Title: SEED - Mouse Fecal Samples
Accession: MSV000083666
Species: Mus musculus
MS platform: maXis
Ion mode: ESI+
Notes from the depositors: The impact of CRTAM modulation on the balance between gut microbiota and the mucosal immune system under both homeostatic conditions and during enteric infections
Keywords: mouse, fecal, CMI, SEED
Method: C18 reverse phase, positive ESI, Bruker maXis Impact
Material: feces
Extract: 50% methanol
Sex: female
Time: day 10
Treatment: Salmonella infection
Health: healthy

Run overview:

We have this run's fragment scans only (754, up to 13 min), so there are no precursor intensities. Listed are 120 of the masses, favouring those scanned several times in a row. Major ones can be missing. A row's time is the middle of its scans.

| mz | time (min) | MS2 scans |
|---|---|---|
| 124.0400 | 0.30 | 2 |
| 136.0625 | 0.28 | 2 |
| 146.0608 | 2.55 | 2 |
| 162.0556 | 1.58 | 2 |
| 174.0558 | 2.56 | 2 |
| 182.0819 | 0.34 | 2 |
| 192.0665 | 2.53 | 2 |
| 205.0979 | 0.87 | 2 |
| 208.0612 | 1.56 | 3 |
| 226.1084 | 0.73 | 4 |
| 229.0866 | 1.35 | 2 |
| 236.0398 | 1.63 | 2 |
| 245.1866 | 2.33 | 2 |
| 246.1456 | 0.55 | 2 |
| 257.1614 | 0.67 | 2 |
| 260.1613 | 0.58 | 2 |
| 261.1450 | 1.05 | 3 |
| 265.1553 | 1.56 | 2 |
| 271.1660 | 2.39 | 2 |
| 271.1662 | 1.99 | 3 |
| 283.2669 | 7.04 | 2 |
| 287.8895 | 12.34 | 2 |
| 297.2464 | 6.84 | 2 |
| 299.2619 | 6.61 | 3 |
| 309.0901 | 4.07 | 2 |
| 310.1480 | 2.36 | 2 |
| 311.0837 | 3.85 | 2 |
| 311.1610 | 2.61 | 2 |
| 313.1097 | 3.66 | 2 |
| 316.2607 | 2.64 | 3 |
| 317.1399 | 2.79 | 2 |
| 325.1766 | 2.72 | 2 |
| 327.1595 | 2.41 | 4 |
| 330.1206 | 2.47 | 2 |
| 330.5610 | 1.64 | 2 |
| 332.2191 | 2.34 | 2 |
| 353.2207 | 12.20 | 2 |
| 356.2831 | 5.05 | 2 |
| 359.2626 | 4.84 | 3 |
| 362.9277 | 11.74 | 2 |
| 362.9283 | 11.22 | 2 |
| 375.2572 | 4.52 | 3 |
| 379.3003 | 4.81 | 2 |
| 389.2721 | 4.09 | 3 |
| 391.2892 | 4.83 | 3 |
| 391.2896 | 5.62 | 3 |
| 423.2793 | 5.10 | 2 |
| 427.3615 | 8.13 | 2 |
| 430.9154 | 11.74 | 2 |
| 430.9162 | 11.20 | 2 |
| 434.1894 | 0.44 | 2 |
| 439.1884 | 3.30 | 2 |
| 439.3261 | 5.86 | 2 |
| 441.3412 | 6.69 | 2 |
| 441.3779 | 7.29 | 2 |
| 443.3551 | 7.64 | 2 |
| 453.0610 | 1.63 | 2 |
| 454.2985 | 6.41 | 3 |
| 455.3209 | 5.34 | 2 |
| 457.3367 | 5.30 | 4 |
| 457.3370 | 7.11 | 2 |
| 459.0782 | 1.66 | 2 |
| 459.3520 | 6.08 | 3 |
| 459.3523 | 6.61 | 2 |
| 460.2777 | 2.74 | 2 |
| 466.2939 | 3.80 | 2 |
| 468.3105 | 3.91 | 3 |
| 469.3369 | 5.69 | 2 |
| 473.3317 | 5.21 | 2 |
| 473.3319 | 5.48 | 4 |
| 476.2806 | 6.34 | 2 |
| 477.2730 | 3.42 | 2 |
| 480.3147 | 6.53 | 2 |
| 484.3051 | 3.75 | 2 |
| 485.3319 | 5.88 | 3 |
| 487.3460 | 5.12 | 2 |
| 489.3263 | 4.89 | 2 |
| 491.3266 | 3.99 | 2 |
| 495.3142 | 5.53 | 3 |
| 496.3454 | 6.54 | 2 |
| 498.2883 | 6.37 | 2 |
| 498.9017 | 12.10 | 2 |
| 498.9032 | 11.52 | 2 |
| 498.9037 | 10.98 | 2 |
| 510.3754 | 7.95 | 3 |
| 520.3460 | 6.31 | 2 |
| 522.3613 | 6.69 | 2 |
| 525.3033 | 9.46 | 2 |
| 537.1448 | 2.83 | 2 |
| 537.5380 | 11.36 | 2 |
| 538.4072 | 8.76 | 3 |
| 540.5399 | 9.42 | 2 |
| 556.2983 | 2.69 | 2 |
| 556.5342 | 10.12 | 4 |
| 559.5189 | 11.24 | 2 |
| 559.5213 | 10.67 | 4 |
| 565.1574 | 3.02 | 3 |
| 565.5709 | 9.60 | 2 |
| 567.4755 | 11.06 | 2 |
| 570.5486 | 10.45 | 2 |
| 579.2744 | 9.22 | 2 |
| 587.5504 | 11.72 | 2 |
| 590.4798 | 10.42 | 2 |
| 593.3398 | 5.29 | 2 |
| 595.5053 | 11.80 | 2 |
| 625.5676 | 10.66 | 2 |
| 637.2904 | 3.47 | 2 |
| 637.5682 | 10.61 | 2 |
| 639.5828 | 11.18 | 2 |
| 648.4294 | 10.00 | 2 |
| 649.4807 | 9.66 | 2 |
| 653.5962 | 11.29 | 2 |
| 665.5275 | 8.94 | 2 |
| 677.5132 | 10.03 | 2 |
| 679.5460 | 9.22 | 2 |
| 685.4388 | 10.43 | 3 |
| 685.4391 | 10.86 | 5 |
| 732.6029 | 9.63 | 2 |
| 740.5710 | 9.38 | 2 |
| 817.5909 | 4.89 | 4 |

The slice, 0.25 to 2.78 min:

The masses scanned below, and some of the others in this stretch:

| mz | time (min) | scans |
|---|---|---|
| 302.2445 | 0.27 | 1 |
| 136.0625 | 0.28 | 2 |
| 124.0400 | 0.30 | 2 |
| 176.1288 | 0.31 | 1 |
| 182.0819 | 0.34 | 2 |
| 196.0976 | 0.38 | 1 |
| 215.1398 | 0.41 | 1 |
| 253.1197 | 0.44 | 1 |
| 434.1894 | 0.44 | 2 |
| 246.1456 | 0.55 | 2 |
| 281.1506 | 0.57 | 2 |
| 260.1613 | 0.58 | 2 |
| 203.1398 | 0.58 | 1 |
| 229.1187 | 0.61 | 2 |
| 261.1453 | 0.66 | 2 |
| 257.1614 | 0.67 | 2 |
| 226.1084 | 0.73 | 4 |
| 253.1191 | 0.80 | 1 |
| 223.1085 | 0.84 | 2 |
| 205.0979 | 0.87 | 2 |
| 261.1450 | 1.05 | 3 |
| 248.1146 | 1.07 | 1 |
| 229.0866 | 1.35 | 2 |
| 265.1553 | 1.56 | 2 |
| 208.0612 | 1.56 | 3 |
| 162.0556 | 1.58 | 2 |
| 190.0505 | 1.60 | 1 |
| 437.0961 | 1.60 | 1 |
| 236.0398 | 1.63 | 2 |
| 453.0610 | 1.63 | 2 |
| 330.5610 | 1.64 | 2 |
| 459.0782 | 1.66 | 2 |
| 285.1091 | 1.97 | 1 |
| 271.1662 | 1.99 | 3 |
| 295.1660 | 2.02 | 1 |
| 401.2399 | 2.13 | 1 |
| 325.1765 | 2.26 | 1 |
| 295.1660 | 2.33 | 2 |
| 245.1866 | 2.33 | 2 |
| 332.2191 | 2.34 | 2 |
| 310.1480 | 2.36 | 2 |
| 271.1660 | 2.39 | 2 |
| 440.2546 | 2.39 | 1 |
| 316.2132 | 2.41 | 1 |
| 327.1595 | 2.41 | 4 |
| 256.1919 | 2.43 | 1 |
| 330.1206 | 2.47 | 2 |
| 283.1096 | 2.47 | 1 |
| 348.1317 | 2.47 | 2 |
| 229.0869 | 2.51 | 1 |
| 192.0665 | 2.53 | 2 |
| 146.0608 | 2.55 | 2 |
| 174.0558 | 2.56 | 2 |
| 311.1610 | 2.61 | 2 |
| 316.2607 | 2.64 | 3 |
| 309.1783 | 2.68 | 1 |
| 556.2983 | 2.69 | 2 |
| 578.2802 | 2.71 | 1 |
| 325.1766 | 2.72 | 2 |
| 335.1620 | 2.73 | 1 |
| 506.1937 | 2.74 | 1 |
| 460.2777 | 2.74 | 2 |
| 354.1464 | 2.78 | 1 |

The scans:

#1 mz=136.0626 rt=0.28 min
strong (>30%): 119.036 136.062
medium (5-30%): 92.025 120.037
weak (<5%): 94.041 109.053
C5H5N5, seen as [M+H]+. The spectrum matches Adenine, Nc1ncnc2[nH]cnc12 (MSI level 2). No standard was run, so an isomer is possible. Compound class: Imidazopyrimidines.
Peak assignments:
- 92.025 C4H2N3+ (CH4N2 lost)
- 94.041 C4H4N3+ (CH2N2 lost)
- 119.036 C5H3N4+ (NH3 lost)
- 136.062 precursor

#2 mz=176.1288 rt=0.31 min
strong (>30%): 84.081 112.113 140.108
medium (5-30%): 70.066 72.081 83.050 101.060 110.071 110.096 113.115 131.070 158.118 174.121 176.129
C8H18NO3+; most likely C8H17NO3 as [M+H]+. No structure assigned.
Peak assignments:
- 70.066 C4H8N+
- 72.081 C4H10N+
- 83.050 C5H7O+
- 84.081 C5H10N+ (C3H8O3 lost)
- 101.060 C5H9O2+ (C3H9NO lost)
- 110.096 C7H12N+
- 112.113 C7H14N+ (CH2O2 + H2O lost)
- 140.108 C8H14NO+ (2 H2O lost)
- 158.118 C8H16NO2+ (H2O lost)
- 176.129 precursor

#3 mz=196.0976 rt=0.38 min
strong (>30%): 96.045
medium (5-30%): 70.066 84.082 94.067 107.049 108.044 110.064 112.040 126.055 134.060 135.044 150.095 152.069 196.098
Ion formula C10H14NO3+; adduct and structure open.
Peak assignments:
- 70.066 C4H8N+
- 84.082 C5H10N+
- 96.045 C5H6NO+
- 108.044 C6H6NO+ (C4H8O2 lost)
- 112.040 C5H6NO2+ (C5H8O lost)
- 134.060 C8H8NO+ (C2H6O2 lost)
- 135.044 C8H7O2+ (C2H7NO lost)
- 196.098 precursor

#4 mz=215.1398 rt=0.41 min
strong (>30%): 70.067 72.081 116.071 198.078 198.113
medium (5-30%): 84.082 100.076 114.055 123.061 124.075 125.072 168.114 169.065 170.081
C10H19N2O3+; most likely C10H18N2O3 as [M+H]+. No structure assigned. Class: Carboxylic acids and derivatives.
Peak assignments:
- 70.067 C4H8N+
- 72.081 C4H10N+
- 84.082 C5H10N+
- 100.076 C5H10NO+
- 114.055 C5H8NO2+
- 116.071 C5H10NO2+ (C5H9NO lost)
- 125.072 C6H9N2O+ (C4H10O2 lost)
- 170.081 C8H12NO3+ (C2H7N lost)
- 198.113 C10H16NO3+ (NH3 lost)

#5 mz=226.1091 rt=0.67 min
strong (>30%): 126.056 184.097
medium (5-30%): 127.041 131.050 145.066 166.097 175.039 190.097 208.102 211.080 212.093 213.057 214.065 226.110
C11H16NO4+; most likely C11H15NO4 as [M+H]+. No structure assigned.
Peak assignments:
- 126.056 C6H8NO2+
- 127.041 C6H7O3+ (C5H9NO lost)
- 131.050 C9H7O+
- 145.066 C10H9O+
- 212.093 C10H14NO4+ (CH2 lost)
- 226.110 precursor

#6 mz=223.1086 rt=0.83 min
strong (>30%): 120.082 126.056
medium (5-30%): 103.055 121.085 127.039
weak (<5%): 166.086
C11H15N2O3+; most likely C11H14N2O3 as [M+H]+. No structure assigned. Class: Carboxylic acids and derivatives.
Peak assignments:
- 103.055 C8H7+
- 120.082 C8H10N+
- 126.056 C6H8NO2+ (C5H7NO lost)
- 127.039 C6H7O3+ (C5H8N2 lost)
- 166.086 C9H12NO2+ (C2H3NO lost)
Structure candidates for C11H14N2O3 [M+H]+, most likely first:
- Glycyl-phenylalanine, NCC(=O)NC(Cc1ccccc1)C(=O)O, p=0.42
- none of these, p=0.58

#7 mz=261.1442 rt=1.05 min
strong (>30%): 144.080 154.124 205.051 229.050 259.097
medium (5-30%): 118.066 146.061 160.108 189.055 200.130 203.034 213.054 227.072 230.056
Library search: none. No confident formula. Low-mass fragments fit 118.066 C8H8N+.

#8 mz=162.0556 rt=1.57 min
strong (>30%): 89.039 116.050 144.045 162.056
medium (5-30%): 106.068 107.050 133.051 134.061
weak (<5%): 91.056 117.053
Ion formula C9H8NO2+; adduct and structure open.
Peak assignments:
- 89.039 C7H5+ (C2H3NO2 lost)
- 107.050 C7H7O+ (C2HNO lost)
- 116.050 C8H6N+ (CH2O2 lost)
- 134.061 C8H8NO+ (CO lost)
- 144.045 C9H6NO+ (H2O lost)
- 162.056 precursor

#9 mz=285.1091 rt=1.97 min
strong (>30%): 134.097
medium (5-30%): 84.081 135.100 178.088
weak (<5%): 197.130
Ion C12H17N2O6+; neutral C12H16N2O6, RDBE 6; structure open.
Peak assignments:
- 84.081 C5H10N+
- 134.097 C9H12N+
- 178.088 C10H12NO2+
- 197.130 C10H17N2O2+ (C2O4 lost)

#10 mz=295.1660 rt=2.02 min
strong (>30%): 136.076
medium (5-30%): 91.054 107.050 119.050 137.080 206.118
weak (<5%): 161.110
H-Tyr-Leu-OH, CC(C)CC(NC(=O)C(N)Cc1ccc(O)cc1)C(=O)O or a close isomer (C15H22N2O4, [M+H]+). Class: Carboxylic acids and derivatives.
Peak assignments:
- 91.054 C7H7+
- 107.050 C7H7O+
- 119.050 C8H7O+
- 136.076 C8H10NO+
- 161.110 C10H13N2+
- 206.118 C12H16NO2+ (C3H7NO2 lost)
Structure candidates for C15H22N2O4 [M+H]+, most likely first:
- H-Tyr-Leu-OH, CC(C)CC(NC(=O)C(N)Cc1ccc(O)cc1)C(=O)O, p=0.40
- H-Tyr-Ile-OH, CCC(C)C(NC(=O)C(N)Cc1ccc(O)cc1)C(=O)O, p=0.09
- none of these, p=0.51

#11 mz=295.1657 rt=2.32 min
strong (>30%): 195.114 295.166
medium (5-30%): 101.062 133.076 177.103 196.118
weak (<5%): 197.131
Ion formula C15H23N2O4+; adduct and structure open.
Peak assignments:
- 133.076 C8H9N2+
- 177.103 C10H13N2O+
- 195.114 C10H15N2O2+
- 197.131 C10H17N2O2+ (C5H6O2 lost)
- 295.166 precursor

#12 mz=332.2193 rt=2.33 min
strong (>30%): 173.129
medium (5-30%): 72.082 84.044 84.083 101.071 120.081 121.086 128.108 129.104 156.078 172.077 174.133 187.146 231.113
C15H30N3O5+; most likely C15H29N3O5 as [M+H]+. No structure assigned.
Peak assignments:
- 72.082 C4H10N+
- 84.044 C4H6NO+
- 101.071 C4H9N2O+
- 120.081 C8H10N+
- 121.086 C5H13O3+
- 128.108 C7H14NO+
- 129.104 C6H13N2O+
- 156.078 C6H10N3O2+
- 172.077 C11H10NO+
- 173.129 C8H17N2O2+
- 187.146 C9H19N2O2+
Structure candidates for C15H29N3O5 [M+H]+, most likely first:
- Thr-Val-Leu, CC(C)CC(NC(=O)C(NC(=O)C(N)C(C)O)C(C)C)C(=O)O, p=0.10
- Thr-Val-Ile, CCC(C)C(NC(=O)C(NC(=O)C(N)C(C)O)C(C)C)C(=O)O, p=0.04
- none of these, p=0.86

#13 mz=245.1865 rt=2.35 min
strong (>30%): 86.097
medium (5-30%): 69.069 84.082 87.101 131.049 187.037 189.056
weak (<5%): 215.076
C12H25N2O3+; most likely C12H24N2O3 as [M+H]+. No structure assigned. Class: Carboxylic acids and derivatives.
Peak assignments:
- 69.069 C5H9+
- 84.082 C5H10N+
- 86.097 C5H12N+
- 131.049 C9H7O+

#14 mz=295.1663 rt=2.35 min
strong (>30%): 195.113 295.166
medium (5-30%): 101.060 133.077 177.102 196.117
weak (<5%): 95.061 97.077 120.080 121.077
Ion formula probably C15H23N2O4+.
Peak assignments:
- 95.061 C5H7N2+
- 97.077 C5H9N2+
- 101.060 C5H9O2+
- 121.077 C7H9N2+
- 133.077 C8H9N2+
- 195.113 C10H15N2O2+
- 295.166 precursor

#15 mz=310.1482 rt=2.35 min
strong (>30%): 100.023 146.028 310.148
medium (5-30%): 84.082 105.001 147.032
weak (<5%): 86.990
Formula C16H23NO3S ([M+H]+), rings plus double bonds: 6. No structure assigned.
Peak assignments:
- 84.082 C5H10N+
- 86.990 C3H3OS+
- 100.023 C4H6NS+
- 105.001 C3H5O2S+
- 146.028 C5H8NO2S+
- 310.148 precursor

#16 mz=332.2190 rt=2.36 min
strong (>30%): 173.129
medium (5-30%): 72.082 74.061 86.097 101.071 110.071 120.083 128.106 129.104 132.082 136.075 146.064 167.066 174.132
C15H30N3O5+; most likely C15H29N3O5 as [M+H]+. No structure assigned.
Peak assignments:
- 72.082 C4H10N+
- 74.061 C3H8NO+
- 86.097 C5H12N+
- 101.071 C4H9N2O+
- 110.071 C5H8N3+
- 129.104 C6H13N2O+
- 132.082 C9H10N+
- 167.066 C4H11N2O5+
- 173.129 C8H17N2O2+
Structure candidates for C15H29N3O5 [M+H]+, most likely first:
- Thr-Val-Leu, CC(C)CC(NC(=O)C(NC(=O)C(N)C(C)O)C(C)C)C(=O)O, p=0.12
- Thr-Val-Ile, CCC(C)C(NC(=O)C(NC(=O)C(N)C(C)O)C(C)C)C(=O)O, p=0.07
- none of these, p=0.81

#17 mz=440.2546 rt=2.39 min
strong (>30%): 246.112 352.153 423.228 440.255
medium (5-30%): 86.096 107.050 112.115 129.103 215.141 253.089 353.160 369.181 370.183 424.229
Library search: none. Ranked ion formulas (unconfirmed): C23H35N3NaO4+, score 0.17. Mass differences fit NH3 to 423.228. Low-mass fragments fit 86.096 C5H12N+.

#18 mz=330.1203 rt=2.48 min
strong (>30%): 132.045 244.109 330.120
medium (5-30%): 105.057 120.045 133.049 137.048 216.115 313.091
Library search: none. No confident formula.

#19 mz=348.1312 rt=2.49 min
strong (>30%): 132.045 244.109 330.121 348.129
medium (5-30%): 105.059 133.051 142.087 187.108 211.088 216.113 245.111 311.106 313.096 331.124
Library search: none. No confident formula. Mass differences fit H2O to 330.121.

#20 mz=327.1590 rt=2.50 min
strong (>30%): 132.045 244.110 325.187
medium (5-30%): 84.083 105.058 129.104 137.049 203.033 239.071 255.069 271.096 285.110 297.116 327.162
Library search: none. No confident formula. Mass differences fit C4H8 to 271.096. Low-mass fragments fit 129.104 C6H13N2O+.

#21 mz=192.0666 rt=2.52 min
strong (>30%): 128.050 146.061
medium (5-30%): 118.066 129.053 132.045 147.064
Level 2: (2-oxo-2,3-dihydro-1H-indol-3-yl)acetic acid | C10H9NO3 | [M+H]+ | O=C(O)CC1C(O)=Nc2ccccc21 A positional isomer or stereoisomer could give the same spectrum.
Peak assignments:
- 118.066 C8H8N+ (C2H2O3 lost)
- 128.050 C9H6N+ (CH2O2 + H2O lost)
- 132.045 C8H6NO+ from *C1C(O)=Nc2ccccc21
- 146.061 C9H8NO+ (CH2O2 lost)

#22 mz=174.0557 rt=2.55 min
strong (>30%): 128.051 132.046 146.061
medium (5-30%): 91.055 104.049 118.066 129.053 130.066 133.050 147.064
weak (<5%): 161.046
Comes out with scan 21, and together they fit one molecule, C10H9NO3, as [M+H]+ there and [M+H-H2O]+ here. So this ion is probably C10H8NO2+.
Peak assignments:
- 91.055 C7H7+ (C3HNO2 lost)
- 104.049 C7H6N+ (C3H2O2 lost)
- 118.066 C8H8N+ (C2O2 lost)
- 128.051 C9H6N+ (CH2O2 lost)
- 132.046 C8H6NO+ (C2H2O lost)
- 146.061 C9H8NO+ (CO lost)

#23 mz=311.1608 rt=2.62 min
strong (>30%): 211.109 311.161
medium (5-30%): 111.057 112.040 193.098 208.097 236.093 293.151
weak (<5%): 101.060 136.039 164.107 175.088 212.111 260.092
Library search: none. Ranked ion formulas (unconfirmed): C15H23N2O5+, score 0.87. If right, neutral C15H22N2O5, [M+H]+. Assuming C15H23N2O5+: peaks explained: 293.151 C15H21N2O4+, 236.093 C12H14NO4+, 211.109 C10H15N2O3+, 208.097 C11H14NO3+, 193.098 C10H13N2O2+, 175.088 C10H11N2O+, 164.107 C10H14NO+, 112.040 C5H6NO2+, 111.057 C5H7N2O+, 101.060 C5H9O2+. Mass differences fit H2O to 293.151.

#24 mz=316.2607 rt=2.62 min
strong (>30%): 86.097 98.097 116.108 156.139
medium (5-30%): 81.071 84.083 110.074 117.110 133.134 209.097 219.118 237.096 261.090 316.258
C16H34N3O3+; most likely C16H33N3O3 as [M+H]+. No structure assigned. Class: Carboxylic acids and derivatives. This scan alone may not settle the call.
Peak assignments:
- 81.071 C6H9+
- 86.097 C5H12N+
- 98.097 C6H12N+
- 116.108 C6H14NO+
- 133.134 C6H17N2O+
- 156.139 C9H18NO+

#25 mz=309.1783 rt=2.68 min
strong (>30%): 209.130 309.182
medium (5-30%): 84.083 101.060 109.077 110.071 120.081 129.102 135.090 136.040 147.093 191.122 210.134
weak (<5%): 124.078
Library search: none. No confident formula. Low-mass fragments fit 109.077 C6H9N2+.

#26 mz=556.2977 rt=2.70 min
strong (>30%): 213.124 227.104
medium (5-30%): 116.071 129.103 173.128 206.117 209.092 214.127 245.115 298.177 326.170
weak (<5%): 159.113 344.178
C25H42N5O9+; most likely C25H41N5O9 as [M+H]+. No structure assigned.
Peak assignments:
- 116.071 C5H10NO2+
- 129.103 C6H13N2O+
- 213.124 C10H17N2O3+
- 227.104 C10H15N2O4+
- 245.115 C10H17N2O5+
- 298.177 C14H24N3O4+
- 326.170 C10H24N5O7+
- 344.178 C10H26N5O8+
Structure candidates for C25H41N5O9 [M+H]+, most likely first:
- CC(=O)NC(C(=O)NC(C(=O)NC(C(=O)N1CCCC1C(=O)N1CCCC1C(=O)O)C(C)C)C(C)O)C(C)O (in silico), p=0.21
- none of these, p=0.79

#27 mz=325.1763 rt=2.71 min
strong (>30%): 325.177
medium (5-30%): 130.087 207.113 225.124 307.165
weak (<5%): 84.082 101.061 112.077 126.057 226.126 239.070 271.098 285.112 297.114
Ion formula probably C16H25N2O5+.
Peak assignments:
- 84.082 C5H10N+
- 101.061 C5H9O2+
- 112.077 C6H10NO+
- 126.057 C6H8NO2+
- 130.087 C6H12NO2+
- 207.113 C11H15N2O2+
- 225.124 C11H17N2O3+
- 307.165 C16H23N2O4+ (H2O lost)
- 325.177 precursor

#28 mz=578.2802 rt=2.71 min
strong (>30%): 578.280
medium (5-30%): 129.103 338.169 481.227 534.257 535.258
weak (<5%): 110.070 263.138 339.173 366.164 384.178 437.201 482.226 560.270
Elutes with scan 26, and together they fit one molecule, C25H41N5O9, as [M+H]+ there and [M+Na]+ here. That would make the ion C25H41N5NaO9+.
Peak assignments:
- 110.070 C3H9N3Na+
- 129.103 C6H13N2O+
- 437.201 C18H30N4NaO7+
- 481.227 C20H34N4NaO8+ (C5H7NO lost)
- 560.270 C25H39N5NaO8+ (H2O lost)
- 578.280 precursor

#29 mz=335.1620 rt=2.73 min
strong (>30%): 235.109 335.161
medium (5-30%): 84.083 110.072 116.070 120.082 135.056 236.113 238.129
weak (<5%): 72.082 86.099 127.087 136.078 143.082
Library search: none. No confident formula. Low-mass fragments fit 136.078 C8H10NO+, 120.082 C8H10N+. Possible markers: 120.082 (phenylalanine immonium).

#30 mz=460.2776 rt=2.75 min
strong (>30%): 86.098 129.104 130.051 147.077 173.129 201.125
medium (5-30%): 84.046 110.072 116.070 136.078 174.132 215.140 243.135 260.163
C20H38N5O7+; most likely C20H37N5O7 as [M+H]+. No structure assigned.
Peak assignments:
- 84.046 C4H6NO+
- 86.098 C5H12N+
- 110.072 C5H8N3+
- 129.104 C6H13N2O+
- 130.051 C5H8NO3+
- 136.078 C8H10NO+
- 147.077 C5H11N2O3+
- 173.129 C8H17N2O2+
- 201.125 C9H17N2O3+
- 215.140 C10H19N2O3+
- 243.135 C11H19N2O4+
- 260.163 C11H22N3O4+

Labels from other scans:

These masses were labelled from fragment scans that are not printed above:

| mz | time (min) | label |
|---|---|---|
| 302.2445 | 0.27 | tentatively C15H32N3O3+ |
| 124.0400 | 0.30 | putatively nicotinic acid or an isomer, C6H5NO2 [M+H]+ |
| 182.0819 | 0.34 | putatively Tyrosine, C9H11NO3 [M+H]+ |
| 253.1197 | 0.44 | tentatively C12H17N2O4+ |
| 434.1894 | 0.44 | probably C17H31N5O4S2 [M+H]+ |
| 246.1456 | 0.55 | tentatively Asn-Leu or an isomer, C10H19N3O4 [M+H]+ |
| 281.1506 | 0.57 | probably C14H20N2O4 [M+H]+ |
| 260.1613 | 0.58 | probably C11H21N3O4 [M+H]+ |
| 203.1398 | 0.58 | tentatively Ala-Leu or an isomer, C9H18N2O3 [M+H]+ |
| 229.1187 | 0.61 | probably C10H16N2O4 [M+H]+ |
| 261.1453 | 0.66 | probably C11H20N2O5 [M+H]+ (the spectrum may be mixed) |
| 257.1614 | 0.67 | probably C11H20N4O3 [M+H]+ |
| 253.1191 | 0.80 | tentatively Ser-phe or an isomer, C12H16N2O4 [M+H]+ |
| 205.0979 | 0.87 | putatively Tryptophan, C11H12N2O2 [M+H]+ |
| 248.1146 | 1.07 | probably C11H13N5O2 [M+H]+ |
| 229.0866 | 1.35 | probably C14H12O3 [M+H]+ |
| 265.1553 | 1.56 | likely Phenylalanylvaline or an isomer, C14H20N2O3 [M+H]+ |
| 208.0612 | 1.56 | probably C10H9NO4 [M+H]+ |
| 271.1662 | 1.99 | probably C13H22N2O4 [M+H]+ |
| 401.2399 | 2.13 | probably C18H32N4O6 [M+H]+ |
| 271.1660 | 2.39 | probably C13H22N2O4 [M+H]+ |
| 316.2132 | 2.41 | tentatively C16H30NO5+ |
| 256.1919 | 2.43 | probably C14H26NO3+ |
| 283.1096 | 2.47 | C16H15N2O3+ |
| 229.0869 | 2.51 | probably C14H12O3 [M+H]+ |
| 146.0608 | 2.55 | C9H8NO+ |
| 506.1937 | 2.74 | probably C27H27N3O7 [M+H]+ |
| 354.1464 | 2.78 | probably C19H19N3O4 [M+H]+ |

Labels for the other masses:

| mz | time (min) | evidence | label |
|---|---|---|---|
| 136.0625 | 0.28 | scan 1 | putatively Adenine, C5H5N5 [M+H]+ |
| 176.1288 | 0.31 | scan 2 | probably C8H17NO3 [M+H]+ |
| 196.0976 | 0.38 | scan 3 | C10H14NO3+ |
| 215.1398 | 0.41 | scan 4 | probably C10H18N2O3 [M+H]+ |
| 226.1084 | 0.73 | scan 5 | probably C11H15NO4 [M+H]+ |
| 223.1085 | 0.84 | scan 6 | probably C11H14N2O3 [M+H]+ |
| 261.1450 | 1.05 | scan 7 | unknown |
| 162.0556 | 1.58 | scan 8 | C9H8NO2+ |
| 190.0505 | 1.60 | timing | probably [M+H-H2O]+ of the molecule that gives 208.0612 (C10H9NO4) |
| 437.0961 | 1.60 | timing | probably [2M+Na]+ of the molecule that gives 208.0612 (C10H9NO4) |
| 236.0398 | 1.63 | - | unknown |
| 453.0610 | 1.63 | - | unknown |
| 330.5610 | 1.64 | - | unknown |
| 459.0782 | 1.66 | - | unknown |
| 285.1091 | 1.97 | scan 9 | C12H17N2O6+ |
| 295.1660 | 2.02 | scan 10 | H-Tyr-Leu-OH or an isomer, C15H22N2O4 [M+H]+ |
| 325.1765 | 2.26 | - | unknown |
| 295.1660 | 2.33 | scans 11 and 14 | C15H23N2O4+ |
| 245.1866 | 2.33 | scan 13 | probably C12H24N2O3 [M+H]+ |
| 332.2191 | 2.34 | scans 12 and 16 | probably C15H29N3O5 [M+H]+ |
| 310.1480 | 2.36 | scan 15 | probably C16H23NO3S [M+H]+ |
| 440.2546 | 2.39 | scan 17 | unknown |
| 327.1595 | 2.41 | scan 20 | unknown |
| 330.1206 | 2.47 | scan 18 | unknown |
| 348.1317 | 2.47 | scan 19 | unknown |
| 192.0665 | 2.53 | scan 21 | putatively (2-oxo-2,3-dihydro-1H-indol-3-yl)acetic acid, C10H9NO3 [M+H]+ |
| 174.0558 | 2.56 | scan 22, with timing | probably [M+H-H2O]+ of the molecule that gives 192.0665 (putatively (2-oxo-2,3-dihydro-1H-indol-3-yl)acetic acid) |
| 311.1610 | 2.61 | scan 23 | unknown |
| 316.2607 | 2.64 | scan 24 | probably C16H33N3O3 [M+H]+ |
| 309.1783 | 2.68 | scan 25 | unknown |
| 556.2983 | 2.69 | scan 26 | probably C25H41N5O9 [M+H]+ |
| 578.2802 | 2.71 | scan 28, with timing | probably [M+Na]+ of the molecule that gives 556.2983 (C25H41N5O9) |
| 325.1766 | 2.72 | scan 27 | tentatively C16H25N2O5+ |
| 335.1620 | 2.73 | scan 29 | unknown |
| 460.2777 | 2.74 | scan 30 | probably C20H37N5O7 [M+H]+ |

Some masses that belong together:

- At 1.56 min, 3 masses probably come from one molecule, C10H9NO4: 208.0612 [M+H]+, 190.0505 [M+H-H2O]+ and 437.0961 [2M+Na]+.
- At 2.53 min, 2 masses probably come from one molecule, putatively (2-oxo-2,3-dihydro-1H-indol-3-yl)acetic acid (C10H9NO3): 192.0665 [M+H]+ and 174.0558 [M+H-H2O]+.
- At 2.69 min, 2 masses probably come from one molecule, C25H41N5O9: 556.2983 [M+H]+ and 578.2802 [M+Na]+.